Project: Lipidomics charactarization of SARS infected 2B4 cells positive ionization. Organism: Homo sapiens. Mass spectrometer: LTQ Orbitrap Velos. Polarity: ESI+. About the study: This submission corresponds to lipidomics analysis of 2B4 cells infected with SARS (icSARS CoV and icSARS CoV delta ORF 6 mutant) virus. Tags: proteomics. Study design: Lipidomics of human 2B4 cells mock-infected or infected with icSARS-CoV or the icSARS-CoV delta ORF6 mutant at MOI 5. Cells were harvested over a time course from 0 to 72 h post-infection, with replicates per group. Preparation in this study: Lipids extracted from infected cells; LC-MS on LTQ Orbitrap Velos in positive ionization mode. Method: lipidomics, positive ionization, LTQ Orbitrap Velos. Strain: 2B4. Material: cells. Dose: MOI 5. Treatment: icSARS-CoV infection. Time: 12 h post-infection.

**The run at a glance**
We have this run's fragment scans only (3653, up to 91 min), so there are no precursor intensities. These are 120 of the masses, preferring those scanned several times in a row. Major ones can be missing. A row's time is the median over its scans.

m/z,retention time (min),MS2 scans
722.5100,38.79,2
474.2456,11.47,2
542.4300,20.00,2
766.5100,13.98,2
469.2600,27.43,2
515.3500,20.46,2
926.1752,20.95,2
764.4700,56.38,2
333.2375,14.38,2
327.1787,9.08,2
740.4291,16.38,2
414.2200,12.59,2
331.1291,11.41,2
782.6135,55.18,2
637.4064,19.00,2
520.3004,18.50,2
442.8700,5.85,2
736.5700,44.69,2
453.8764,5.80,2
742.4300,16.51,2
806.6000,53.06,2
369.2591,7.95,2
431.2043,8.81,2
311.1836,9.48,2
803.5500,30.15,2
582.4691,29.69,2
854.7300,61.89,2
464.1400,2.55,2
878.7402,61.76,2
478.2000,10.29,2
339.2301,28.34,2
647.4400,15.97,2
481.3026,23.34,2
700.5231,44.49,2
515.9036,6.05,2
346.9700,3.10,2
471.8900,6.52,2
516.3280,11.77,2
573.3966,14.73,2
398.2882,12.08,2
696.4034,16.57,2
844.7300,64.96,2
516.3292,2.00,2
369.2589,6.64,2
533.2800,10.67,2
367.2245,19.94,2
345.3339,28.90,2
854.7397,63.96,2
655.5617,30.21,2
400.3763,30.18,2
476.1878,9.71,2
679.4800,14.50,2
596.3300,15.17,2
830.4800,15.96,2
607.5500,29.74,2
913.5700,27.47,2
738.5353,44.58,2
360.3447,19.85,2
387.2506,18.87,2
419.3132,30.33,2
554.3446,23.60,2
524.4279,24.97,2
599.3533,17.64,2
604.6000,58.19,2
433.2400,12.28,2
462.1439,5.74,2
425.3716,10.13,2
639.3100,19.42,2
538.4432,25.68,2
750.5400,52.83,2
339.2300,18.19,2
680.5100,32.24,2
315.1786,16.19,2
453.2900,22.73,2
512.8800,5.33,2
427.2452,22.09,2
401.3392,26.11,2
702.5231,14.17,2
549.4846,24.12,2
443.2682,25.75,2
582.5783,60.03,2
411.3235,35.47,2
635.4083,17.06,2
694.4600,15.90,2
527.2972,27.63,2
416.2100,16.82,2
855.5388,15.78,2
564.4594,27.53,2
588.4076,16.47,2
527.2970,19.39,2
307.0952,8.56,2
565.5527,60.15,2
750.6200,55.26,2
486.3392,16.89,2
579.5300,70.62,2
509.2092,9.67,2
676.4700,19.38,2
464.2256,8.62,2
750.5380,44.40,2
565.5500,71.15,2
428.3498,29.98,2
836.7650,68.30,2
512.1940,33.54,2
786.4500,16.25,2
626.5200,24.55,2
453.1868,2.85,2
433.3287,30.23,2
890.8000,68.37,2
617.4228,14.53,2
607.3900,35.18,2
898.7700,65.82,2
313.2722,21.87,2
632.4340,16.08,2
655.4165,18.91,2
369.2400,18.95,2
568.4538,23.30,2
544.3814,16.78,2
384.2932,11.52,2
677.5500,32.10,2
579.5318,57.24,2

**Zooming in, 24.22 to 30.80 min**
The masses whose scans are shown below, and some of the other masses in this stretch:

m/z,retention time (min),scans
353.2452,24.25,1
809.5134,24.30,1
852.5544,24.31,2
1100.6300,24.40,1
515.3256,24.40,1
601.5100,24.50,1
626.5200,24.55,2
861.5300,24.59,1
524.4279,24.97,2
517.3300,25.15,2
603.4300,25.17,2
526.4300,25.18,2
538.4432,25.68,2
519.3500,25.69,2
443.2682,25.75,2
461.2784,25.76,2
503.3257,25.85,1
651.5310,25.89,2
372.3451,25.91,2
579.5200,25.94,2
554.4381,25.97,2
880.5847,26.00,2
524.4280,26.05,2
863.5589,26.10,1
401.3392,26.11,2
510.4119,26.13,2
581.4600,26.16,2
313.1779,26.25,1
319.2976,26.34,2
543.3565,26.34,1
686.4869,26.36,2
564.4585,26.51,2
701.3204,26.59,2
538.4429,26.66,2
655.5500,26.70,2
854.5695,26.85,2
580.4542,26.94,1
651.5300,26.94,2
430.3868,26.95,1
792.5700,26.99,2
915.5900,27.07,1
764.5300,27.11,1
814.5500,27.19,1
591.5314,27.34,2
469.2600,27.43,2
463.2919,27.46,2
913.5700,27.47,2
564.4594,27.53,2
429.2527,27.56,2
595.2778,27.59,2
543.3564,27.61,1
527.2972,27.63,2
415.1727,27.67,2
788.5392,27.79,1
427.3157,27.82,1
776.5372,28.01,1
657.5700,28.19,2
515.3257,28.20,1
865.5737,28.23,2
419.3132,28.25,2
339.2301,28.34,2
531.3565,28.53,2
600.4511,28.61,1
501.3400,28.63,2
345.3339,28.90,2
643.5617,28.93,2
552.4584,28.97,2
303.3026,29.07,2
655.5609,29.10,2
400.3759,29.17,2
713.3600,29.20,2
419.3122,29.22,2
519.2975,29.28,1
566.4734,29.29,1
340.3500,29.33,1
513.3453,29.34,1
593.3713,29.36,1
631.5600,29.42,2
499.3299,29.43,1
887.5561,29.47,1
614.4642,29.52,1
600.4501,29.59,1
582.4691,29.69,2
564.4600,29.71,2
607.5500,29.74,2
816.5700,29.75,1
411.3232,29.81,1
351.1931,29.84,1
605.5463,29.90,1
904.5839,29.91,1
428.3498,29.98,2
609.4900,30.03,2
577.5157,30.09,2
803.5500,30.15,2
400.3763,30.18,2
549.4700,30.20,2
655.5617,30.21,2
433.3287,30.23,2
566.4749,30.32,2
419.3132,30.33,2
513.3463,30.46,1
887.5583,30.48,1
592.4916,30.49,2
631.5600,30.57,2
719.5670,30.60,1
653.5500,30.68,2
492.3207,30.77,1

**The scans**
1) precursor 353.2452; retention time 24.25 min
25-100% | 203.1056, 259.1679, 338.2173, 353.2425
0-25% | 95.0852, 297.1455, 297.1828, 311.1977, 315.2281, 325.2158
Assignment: Losses from the precursor: C3H6 to 311.1977, C4H8 to 297.1828. Low-mass fragments fit 95.0852 C7H11+.

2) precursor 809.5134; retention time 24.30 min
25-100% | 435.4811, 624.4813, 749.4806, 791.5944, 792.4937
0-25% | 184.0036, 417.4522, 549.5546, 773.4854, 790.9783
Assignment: Ion formula probably C41H78O13P+. This scan alone may not settle the call. Much of the strong signal is not assigned to this ion.

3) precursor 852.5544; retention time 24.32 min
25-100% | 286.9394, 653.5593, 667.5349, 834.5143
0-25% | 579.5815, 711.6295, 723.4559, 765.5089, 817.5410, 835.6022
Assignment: Ion formula probably C43H83NO13P+. This scan alone may not settle the call.
Peak assignments: 579.5815 C42H75+; 653.5593 C40H78O4P+; 723.4559 C40H68O9P+; 817.5410 C43H80NO11P+•

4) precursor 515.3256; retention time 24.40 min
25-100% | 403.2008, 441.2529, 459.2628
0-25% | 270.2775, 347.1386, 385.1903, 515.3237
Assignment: Ion formula probably C31H48O4P+.
Peak assignments: 347.1386 C19H24O4P+; 385.1903 C23H30O3P+; 403.2008 C23H32O4P+; 441.2529 C27H38O3P+ (C4H10O lost); 459.2628 C27H40O4P+ (C4H8 lost); 515.3237 C31H48O4P+ (precursor)

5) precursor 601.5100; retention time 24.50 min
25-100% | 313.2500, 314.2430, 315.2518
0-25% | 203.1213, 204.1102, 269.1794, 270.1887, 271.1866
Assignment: Formula candidates: C34H69N2O6+ 0.22.

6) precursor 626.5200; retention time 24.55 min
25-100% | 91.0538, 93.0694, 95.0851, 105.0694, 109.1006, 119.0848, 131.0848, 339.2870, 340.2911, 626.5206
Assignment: Low-mass fragments fit 131.0848 C10H11+, 119.0848 C9H11+, 109.1006 C8H13+, 105.0694 C8H9+, 95.0851 C7H11+, 93.0694 C7H9+, 91.0538 C7H7+.

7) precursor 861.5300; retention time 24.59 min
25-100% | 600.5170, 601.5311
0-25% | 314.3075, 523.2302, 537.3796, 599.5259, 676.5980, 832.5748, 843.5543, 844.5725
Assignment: Ion formula probably C43H81NaO13P+. The selected precursor is its M+2 isotope peak.

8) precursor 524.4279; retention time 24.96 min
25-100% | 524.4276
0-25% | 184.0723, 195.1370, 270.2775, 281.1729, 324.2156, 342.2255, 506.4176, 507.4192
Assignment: Ion formula probably C31H58NO5+.
Peak assignments: 195.1370 C12H19O2+; 270.2775 C17H36NO+; 281.1729 C16H25O4+; 324.2156 C18H30NO4+; 342.2255 C18H32NO5+; 506.4176 C31H56NO4+ (H2O lost); 524.4276 C31H58NO5+ (precursor)

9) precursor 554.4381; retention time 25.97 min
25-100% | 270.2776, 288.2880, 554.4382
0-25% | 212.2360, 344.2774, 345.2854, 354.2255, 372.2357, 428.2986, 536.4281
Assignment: Ion formula probably C32H60NO6+.
Peak assignments: 212.2360 C14H30N+; 270.2776 C17H36NO+; 288.2880 C17H38NO2+; 344.2774 C19H38NO4+; 372.2357 C19H34NO6+; 536.4281 C32H58NO5+ (H2O lost); 554.4382 C32H60NO6+ (precursor)

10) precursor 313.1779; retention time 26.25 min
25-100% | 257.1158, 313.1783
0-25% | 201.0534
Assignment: Ion formula C20H25O3+; adduct and structure open.
Peak assignments: 201.0534 C12H9O3+; 257.1158 C16H17O3+ (C4H8 lost); 313.1783 C20H25O3+ (precursor)

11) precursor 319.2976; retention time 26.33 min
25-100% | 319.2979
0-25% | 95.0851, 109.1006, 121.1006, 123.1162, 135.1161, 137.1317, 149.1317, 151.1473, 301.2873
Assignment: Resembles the [M+H-H2O]+ spectrum of FA 18:2 (m/z 263.2369); the precursor differs by +C4H8. That gives C22H39O+. Likely change: C4H8 more (longer chain). The formula is firmer than the structure.
Peak assignments: 95.0851 C7H11+; 109.1006 C8H13+; 121.1006 C9H13+; 123.1162 C9H15+; 135.1161 C10H15+; 137.1317 C10H17+; 149.1317 C11H17+; 151.1473 C11H19+; 301.2873 C22H37+ (H2O lost); 319.2979 C22H39O+ (precursor)

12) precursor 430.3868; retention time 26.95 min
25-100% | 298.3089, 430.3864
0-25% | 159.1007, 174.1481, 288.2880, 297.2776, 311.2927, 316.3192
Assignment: Ion formula probably C25H52NO4+.
Peak assignments: 159.1007 C8H15O3+; 297.2776 C19H37O2+; 298.3089 C19H40NO+; 316.3192 C19H42NO2+; 430.3864 C25H52NO4+ (precursor)

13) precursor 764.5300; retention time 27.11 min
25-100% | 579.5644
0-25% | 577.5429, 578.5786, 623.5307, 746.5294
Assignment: Ion formula probably C40H77NO10P+. The selected precursor is its M+2 isotope peak.

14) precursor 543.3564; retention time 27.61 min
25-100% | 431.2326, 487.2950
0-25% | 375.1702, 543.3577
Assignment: Ion C33H52O4P+, likely [M+H]+ of C33H51O4P; structure open.
Peak assignments: 375.1702 C21H28O4P+; 431.2326 C25H36O4P+; 487.2950 C29H44O4P+ (C4H8 lost); 543.3577 C33H52O4P+ (precursor)

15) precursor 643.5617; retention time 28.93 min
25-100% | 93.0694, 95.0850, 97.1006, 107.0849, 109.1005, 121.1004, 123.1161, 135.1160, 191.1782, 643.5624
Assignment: Ion formula probably C42H75O4+.
Peak assignments: 93.0694 C7H9+; 95.0850 C7H11+; 97.1006 C7H13+; 107.0849 C8H11+; 109.1005 C8H13+; 121.1004 C9H13+; 123.1161 C9H15+; 135.1160 C10H15+; 191.1782 C14H23+; 643.5624 C42H75O4+ (precursor)

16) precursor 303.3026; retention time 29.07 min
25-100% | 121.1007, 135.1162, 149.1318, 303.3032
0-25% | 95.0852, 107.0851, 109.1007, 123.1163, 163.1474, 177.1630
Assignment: Ion formula C22H39+; adduct and structure open.
Structure candidates for C22H38 [M+H]+, most likely first: 0.11 CCC=CCC=CCC=CCC=CCCCCCCCCC (in silico); 0.89 something else
Peak assignments: 95.0852 C7H11+; 107.0851 C8H11+; 109.1007 C8H13+; 121.1007 C9H13+; 123.1163 C9H15+; 135.1162 C10H15+; 149.1318 C11H17+; 163.1474 C12H19+; 177.1630 C13H21+; 303.3032 C22H39+ (precursor)

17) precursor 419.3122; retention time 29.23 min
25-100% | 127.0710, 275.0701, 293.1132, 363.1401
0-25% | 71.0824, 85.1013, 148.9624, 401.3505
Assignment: Ion formula C26H43O4+; adduct and structure open. This scan alone may not settle the call. Much of the strong signal is not assigned to this ion.

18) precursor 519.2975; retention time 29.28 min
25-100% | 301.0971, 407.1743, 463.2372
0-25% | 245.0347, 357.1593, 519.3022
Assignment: Losses from the precursor: C4H8 to 463.2372. Formula candidates: C33H44O3P+ 0.10.

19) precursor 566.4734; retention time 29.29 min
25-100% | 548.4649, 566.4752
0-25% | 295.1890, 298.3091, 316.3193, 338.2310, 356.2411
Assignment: Ion C34H64NO5+; neutral C34H63NO5, RDBE 4; structure open.
Peak assignments: 295.1890 C17H27O4+; 298.3091 C19H40NO+; 338.2310 C19H32NO4+; 356.2411 C19H34NO5+; 548.4649 C34H62NO4+ (H2O lost); 566.4752 C34H64NO5+ (precursor)

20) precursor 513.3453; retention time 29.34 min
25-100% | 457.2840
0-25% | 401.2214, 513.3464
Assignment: Ion formula probably C32H50O3P+.
Structure candidates for C32H49O3P [M+H]+, most likely first: 0.12 CC(C)COp1oc2c(C(C)(C)C)cc(C(C)(C)C)cc2c2cc(C(C)(C)C)cc(C(C)(C)C)c2o1; 0.08 CCCCOp1oc2c(C(C)(C)C)cc(C(C)(C)C)cc2c2cc(C(C)(C)C)cc(C(C)(C)C)c2o1 (in silico); 0.04 CC(C)COp1oc2c(CC(C)C)cc(CC(C)C)cc2c2cc(CC(C)C)cc(CC(C)C)c2o1; 0.76 something else
Peak assignments: 401.2214 C24H34O3P+; 457.2840 C28H42O3P+ (C4H8 lost); 513.3464 C32H50O3P+ (precursor)

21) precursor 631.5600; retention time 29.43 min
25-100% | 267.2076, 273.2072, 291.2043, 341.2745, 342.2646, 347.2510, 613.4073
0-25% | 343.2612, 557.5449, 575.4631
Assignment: Ion formula C41H75O4+; adduct and structure open. This scan alone may not settle the call. Much of the strong signal is not assigned to this ion.

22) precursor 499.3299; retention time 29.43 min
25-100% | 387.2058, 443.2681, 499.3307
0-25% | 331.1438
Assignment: Ion formula probably C31H48O3P+. Likely class: Benzene and substituted derivatives.
Peak assignments: 331.1438 C19H24O3P+; 387.2058 C23H32O3P+; 443.2681 C27H40O3P+ (C4H8 lost); 499.3307 C31H48O3P+ (precursor)

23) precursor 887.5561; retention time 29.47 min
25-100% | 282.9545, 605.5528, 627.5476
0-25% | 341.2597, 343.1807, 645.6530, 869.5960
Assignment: Ion formula C45H85NaO13P+; adduct and structure open. This scan alone may not settle the call.

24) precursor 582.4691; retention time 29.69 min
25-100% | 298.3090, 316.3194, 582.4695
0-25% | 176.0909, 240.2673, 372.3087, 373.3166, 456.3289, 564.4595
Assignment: Level 4: C34H63NO6 | [M+H]+.
Peak assignments: 240.2673 C16H34N+; 298.3090 C19H40NO+; 316.3194 C19H42NO2+; 372.3087 C21H42NO4+; 564.4595 C34H62NO5+ (H2O lost); 582.4695 C34H64NO6+ (precursor)

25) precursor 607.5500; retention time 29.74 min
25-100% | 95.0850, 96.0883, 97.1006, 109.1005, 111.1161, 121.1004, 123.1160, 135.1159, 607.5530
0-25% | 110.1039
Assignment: Low-mass fragments fit 135.1159 C10H15+, 123.1160 C9H15+, 121.1004 C9H13+, 111.1161 C8H15+, 109.1005 C8H13+, 97.1006 C7H13+, 95.0850 C7H11+.

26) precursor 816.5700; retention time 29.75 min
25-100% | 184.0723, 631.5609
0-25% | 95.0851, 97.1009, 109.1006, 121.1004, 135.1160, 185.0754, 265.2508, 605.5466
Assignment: Lipid: PS 38:2 (C44H82NO10P, [M+H]+). Only the total of carbons and double bonds is known.
Peak assignments: 95.0851 C7H11+; 97.1009 C7H13+; 109.1006 C8H13+; 135.1160 C10H15+; 265.2508 C18H33O+; 605.5466 C39H73O4+; 631.5609 C41H75O4+

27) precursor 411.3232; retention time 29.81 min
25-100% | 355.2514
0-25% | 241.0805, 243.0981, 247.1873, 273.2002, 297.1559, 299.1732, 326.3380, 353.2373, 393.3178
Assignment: Ion formula C28H43O2+; adduct and structure open. This scan alone may not settle the call. Much of the strong signal is not assigned to this ion.

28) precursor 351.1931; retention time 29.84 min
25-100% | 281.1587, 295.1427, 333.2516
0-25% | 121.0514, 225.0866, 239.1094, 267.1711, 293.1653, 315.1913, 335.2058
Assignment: Ion formula C23H27O3+; adduct and structure open. This scan alone may not settle the call. Much of the strong signal is not assigned to this ion.

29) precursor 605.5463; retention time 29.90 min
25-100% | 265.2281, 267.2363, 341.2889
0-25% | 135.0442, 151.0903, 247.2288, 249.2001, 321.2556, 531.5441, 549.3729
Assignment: Ion formula probably C39H73O4+. This scan alone may not settle the call.

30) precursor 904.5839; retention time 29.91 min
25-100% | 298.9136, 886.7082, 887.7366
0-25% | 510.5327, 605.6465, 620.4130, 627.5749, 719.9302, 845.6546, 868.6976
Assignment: Ion formula probably C47H87NO13P+. This scan alone may not settle the call. Much of the strong signal is not assigned to this ion.

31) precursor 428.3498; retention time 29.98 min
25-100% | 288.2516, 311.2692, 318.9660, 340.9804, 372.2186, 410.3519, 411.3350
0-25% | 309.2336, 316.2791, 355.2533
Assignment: Ion formula probably C28H46NO2+. This scan alone may not settle the call. Much of the strong signal is not assigned to this ion.

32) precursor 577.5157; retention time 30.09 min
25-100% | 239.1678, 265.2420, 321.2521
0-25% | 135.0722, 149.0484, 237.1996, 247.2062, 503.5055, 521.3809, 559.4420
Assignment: Ion formula C37H69O4+; adduct and structure open. This scan alone may not settle the call.

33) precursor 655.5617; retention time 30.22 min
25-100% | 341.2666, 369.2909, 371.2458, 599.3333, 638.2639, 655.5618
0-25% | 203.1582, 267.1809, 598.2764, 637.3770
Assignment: Ion formula C43H75O4+; adduct and structure open. This scan alone may not settle the call. Much of the strong signal is not assigned to this ion.

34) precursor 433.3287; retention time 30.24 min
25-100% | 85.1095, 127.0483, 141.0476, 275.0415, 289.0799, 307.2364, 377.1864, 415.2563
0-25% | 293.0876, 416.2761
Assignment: Ion formula probably C27H45O4+. This scan alone may not settle the call. Much of the strong signal is not assigned to this ion.

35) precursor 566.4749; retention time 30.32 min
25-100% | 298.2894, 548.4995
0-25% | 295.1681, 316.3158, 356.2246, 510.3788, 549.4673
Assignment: Ion formula probably C34H64NO5+. This scan alone may not settle the call.

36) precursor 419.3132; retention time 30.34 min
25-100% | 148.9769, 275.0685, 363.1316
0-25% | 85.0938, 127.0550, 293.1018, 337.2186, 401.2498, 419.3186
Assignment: Ion formula C26H43O4+; adduct and structure open. This scan alone may not settle the call. Much of the strong signal is not assigned to this ion.

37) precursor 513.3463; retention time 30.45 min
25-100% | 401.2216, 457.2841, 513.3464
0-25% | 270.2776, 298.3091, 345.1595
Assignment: Ion formula probably C32H50O3P+.
Structure candidates for C32H49O3P [M+H]+, most likely first: 0.12 CC(C)COp1oc2c(C(C)(C)C)cc(C(C)(C)C)cc2c2cc(C(C)(C)C)cc(C(C)(C)C)c2o1; 0.08 CCCCOp1oc2c(C(C)(C)C)cc(C(C)(C)C)cc2c2cc(C(C)(C)C)cc(C(C)(C)C)c2o1 (in silico); 0.04 CC(C)COp1oc2c(CC(C)C)cc(CC(C)C)cc2c2cc(CC(C)C)cc(CC(C)C)c2o1; 0.76 something else
Peak assignments: 345.1595 C20H26O3P+; 401.2216 C24H34O3P+; 457.2841 C28H42O3P+ (C4H8 lost); 513.3464 C32H50O3P+ (precursor)

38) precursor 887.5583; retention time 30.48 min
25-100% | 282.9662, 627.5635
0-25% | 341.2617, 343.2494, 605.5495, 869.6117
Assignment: Ion formula probably C47H84O13P+. This scan alone may not settle the call.

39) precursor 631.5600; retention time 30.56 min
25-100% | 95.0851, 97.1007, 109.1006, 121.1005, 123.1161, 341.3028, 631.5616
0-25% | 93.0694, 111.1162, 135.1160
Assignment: Ion C41H75O4+, likely [M+H-H2O]+ of C41H76O5; structure open. Likely class: Glycerolipids.
Peak assignments: 93.0694 C7H9+; 95.0851 C7H11+; 97.1007 C7H13+; 109.1006 C8H13+; 111.1162 C8H15+; 121.1005 C9H13+; 123.1161 C9H15+; 135.1160 C10H15+; 341.3028 C21H41O3+; 631.5616 C41H75O4+ (precursor)

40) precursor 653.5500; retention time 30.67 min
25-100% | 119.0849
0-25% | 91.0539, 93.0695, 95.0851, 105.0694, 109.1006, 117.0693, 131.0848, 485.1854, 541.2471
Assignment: Ion formula C43H73O4+; adduct and structure open.
Peak assignments: 91.0539 C7H7+; 93.0695 C7H9+; 95.0851 C7H11+; 105.0694 C8H9+; 109.1006 C8H13+; 117.0693 C9H9+; 119.0849 C9H11+; 131.0848 C10H11+

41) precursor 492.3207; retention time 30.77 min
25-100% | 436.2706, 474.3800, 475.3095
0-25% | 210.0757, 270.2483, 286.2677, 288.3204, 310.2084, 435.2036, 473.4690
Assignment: Ion formula probably C28H47NO4P+. Another ion of the same compound would help confirm this.

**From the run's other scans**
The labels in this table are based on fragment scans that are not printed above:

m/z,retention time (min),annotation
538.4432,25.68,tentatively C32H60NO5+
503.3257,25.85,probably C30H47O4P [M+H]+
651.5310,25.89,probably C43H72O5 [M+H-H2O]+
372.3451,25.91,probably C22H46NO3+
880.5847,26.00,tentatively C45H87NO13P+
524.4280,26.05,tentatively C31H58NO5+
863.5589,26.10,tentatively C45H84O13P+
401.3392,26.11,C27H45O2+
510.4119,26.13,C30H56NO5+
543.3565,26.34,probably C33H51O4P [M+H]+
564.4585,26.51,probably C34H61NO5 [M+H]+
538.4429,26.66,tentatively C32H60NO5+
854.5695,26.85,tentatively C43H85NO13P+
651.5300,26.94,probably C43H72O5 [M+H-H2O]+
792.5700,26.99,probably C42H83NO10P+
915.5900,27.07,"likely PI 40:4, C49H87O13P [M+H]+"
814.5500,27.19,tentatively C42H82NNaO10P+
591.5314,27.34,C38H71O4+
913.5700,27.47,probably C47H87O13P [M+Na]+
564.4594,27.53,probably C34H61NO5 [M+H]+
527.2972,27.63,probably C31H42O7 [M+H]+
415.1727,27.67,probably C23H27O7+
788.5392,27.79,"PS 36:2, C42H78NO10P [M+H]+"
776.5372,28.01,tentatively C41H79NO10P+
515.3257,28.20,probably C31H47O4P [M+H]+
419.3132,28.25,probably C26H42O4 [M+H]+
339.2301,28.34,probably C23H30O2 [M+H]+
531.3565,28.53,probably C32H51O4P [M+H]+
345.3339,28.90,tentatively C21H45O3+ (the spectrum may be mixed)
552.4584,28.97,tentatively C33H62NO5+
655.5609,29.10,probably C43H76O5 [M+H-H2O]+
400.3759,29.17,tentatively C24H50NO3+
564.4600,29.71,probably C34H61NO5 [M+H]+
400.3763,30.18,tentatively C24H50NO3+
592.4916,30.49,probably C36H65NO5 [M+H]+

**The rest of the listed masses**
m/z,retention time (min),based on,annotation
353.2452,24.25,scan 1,not assigned
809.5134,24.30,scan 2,tentatively C41H78O13P+ (the spectrum may be mixed)
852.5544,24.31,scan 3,tentatively C43H83NO13P+
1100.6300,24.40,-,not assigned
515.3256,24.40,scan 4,tentatively C31H48O4P+
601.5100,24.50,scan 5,not assigned
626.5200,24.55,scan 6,not assigned
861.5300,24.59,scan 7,perhaps an isotope peak of C43H81NaO13P+
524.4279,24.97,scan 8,tentatively C31H58NO5+
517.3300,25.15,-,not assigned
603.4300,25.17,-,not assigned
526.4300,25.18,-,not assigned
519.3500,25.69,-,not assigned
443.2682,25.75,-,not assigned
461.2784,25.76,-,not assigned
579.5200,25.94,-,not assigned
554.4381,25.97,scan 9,tentatively C32H60NO6+
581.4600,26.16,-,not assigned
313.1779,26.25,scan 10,C20H25O3+
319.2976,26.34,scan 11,C22H39O+
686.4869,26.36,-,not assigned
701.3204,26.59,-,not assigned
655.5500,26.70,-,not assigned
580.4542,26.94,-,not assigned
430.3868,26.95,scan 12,tentatively C25H52NO4+
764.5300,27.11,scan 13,perhaps an isotope peak of C40H77NO10P+
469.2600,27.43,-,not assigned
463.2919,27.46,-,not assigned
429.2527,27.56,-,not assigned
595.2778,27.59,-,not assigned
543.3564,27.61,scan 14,probably C33H51O4P [M+H]+
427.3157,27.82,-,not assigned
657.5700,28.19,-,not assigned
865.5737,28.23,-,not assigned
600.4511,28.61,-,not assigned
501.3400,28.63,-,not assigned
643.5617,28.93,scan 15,tentatively C42H75O4+
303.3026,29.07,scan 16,C22H39+
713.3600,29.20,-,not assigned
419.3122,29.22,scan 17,probably C26H43O4+ (the spectrum may be mixed)
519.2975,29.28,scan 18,not assigned
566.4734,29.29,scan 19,C34H64NO5+
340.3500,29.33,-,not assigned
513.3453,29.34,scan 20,tentatively C32H50O3P+
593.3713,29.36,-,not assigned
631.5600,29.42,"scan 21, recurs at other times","probably C41H75O4+ (the spectrum may be mixed) (perhaps background, or a peak's tail)"
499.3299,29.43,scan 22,tentatively C31H48O3P+
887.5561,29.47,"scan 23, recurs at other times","probably C45H85NaO13P+ (perhaps background, or a peak's tail)"
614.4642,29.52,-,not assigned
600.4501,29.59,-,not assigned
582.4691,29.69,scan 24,probably C34H63NO6 [M+H]+
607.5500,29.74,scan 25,not assigned
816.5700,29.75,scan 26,"PS 38:2, C44H82NO10P [M+H]+"
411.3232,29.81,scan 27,probably C28H43O2+ (the spectrum may be mixed)
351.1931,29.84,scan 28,probably C23H27O3+ (the spectrum may be mixed)
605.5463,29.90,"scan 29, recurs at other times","tentatively C39H73O4+ (perhaps background, or a peak's tail)"
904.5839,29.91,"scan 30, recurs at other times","tentatively C47H87NO13P+ (the spectrum may be mixed) (perhaps background, or a peak's tail)"
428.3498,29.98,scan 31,tentatively C28H46NO2+ (the spectrum may be mixed)
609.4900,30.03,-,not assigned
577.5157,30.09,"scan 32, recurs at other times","probably C37H69O4+ (perhaps background, or a peak's tail)"
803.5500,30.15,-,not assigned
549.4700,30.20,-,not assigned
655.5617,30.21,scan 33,probably C43H75O4+ (the spectrum may be mixed)
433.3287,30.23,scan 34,tentatively C27H45O4+ (the spectrum may be mixed)
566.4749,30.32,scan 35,tentatively C34H64NO5+
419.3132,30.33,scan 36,probably C26H43O4+ (the spectrum may be mixed)
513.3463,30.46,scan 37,tentatively C32H50O3P+
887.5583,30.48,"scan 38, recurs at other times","tentatively C47H84O13P+ (perhaps background, or a peak's tail)"
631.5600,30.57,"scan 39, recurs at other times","probably C41H76O5 [M+H-H2O]+ (perhaps background, or a peak's tail)"
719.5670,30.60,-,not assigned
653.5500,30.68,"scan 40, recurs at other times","C43H73O4+ (perhaps background, or a peak's tail)"
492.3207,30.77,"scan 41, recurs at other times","tentatively C28H47NO4P+ (perhaps background, or a peak's tail)"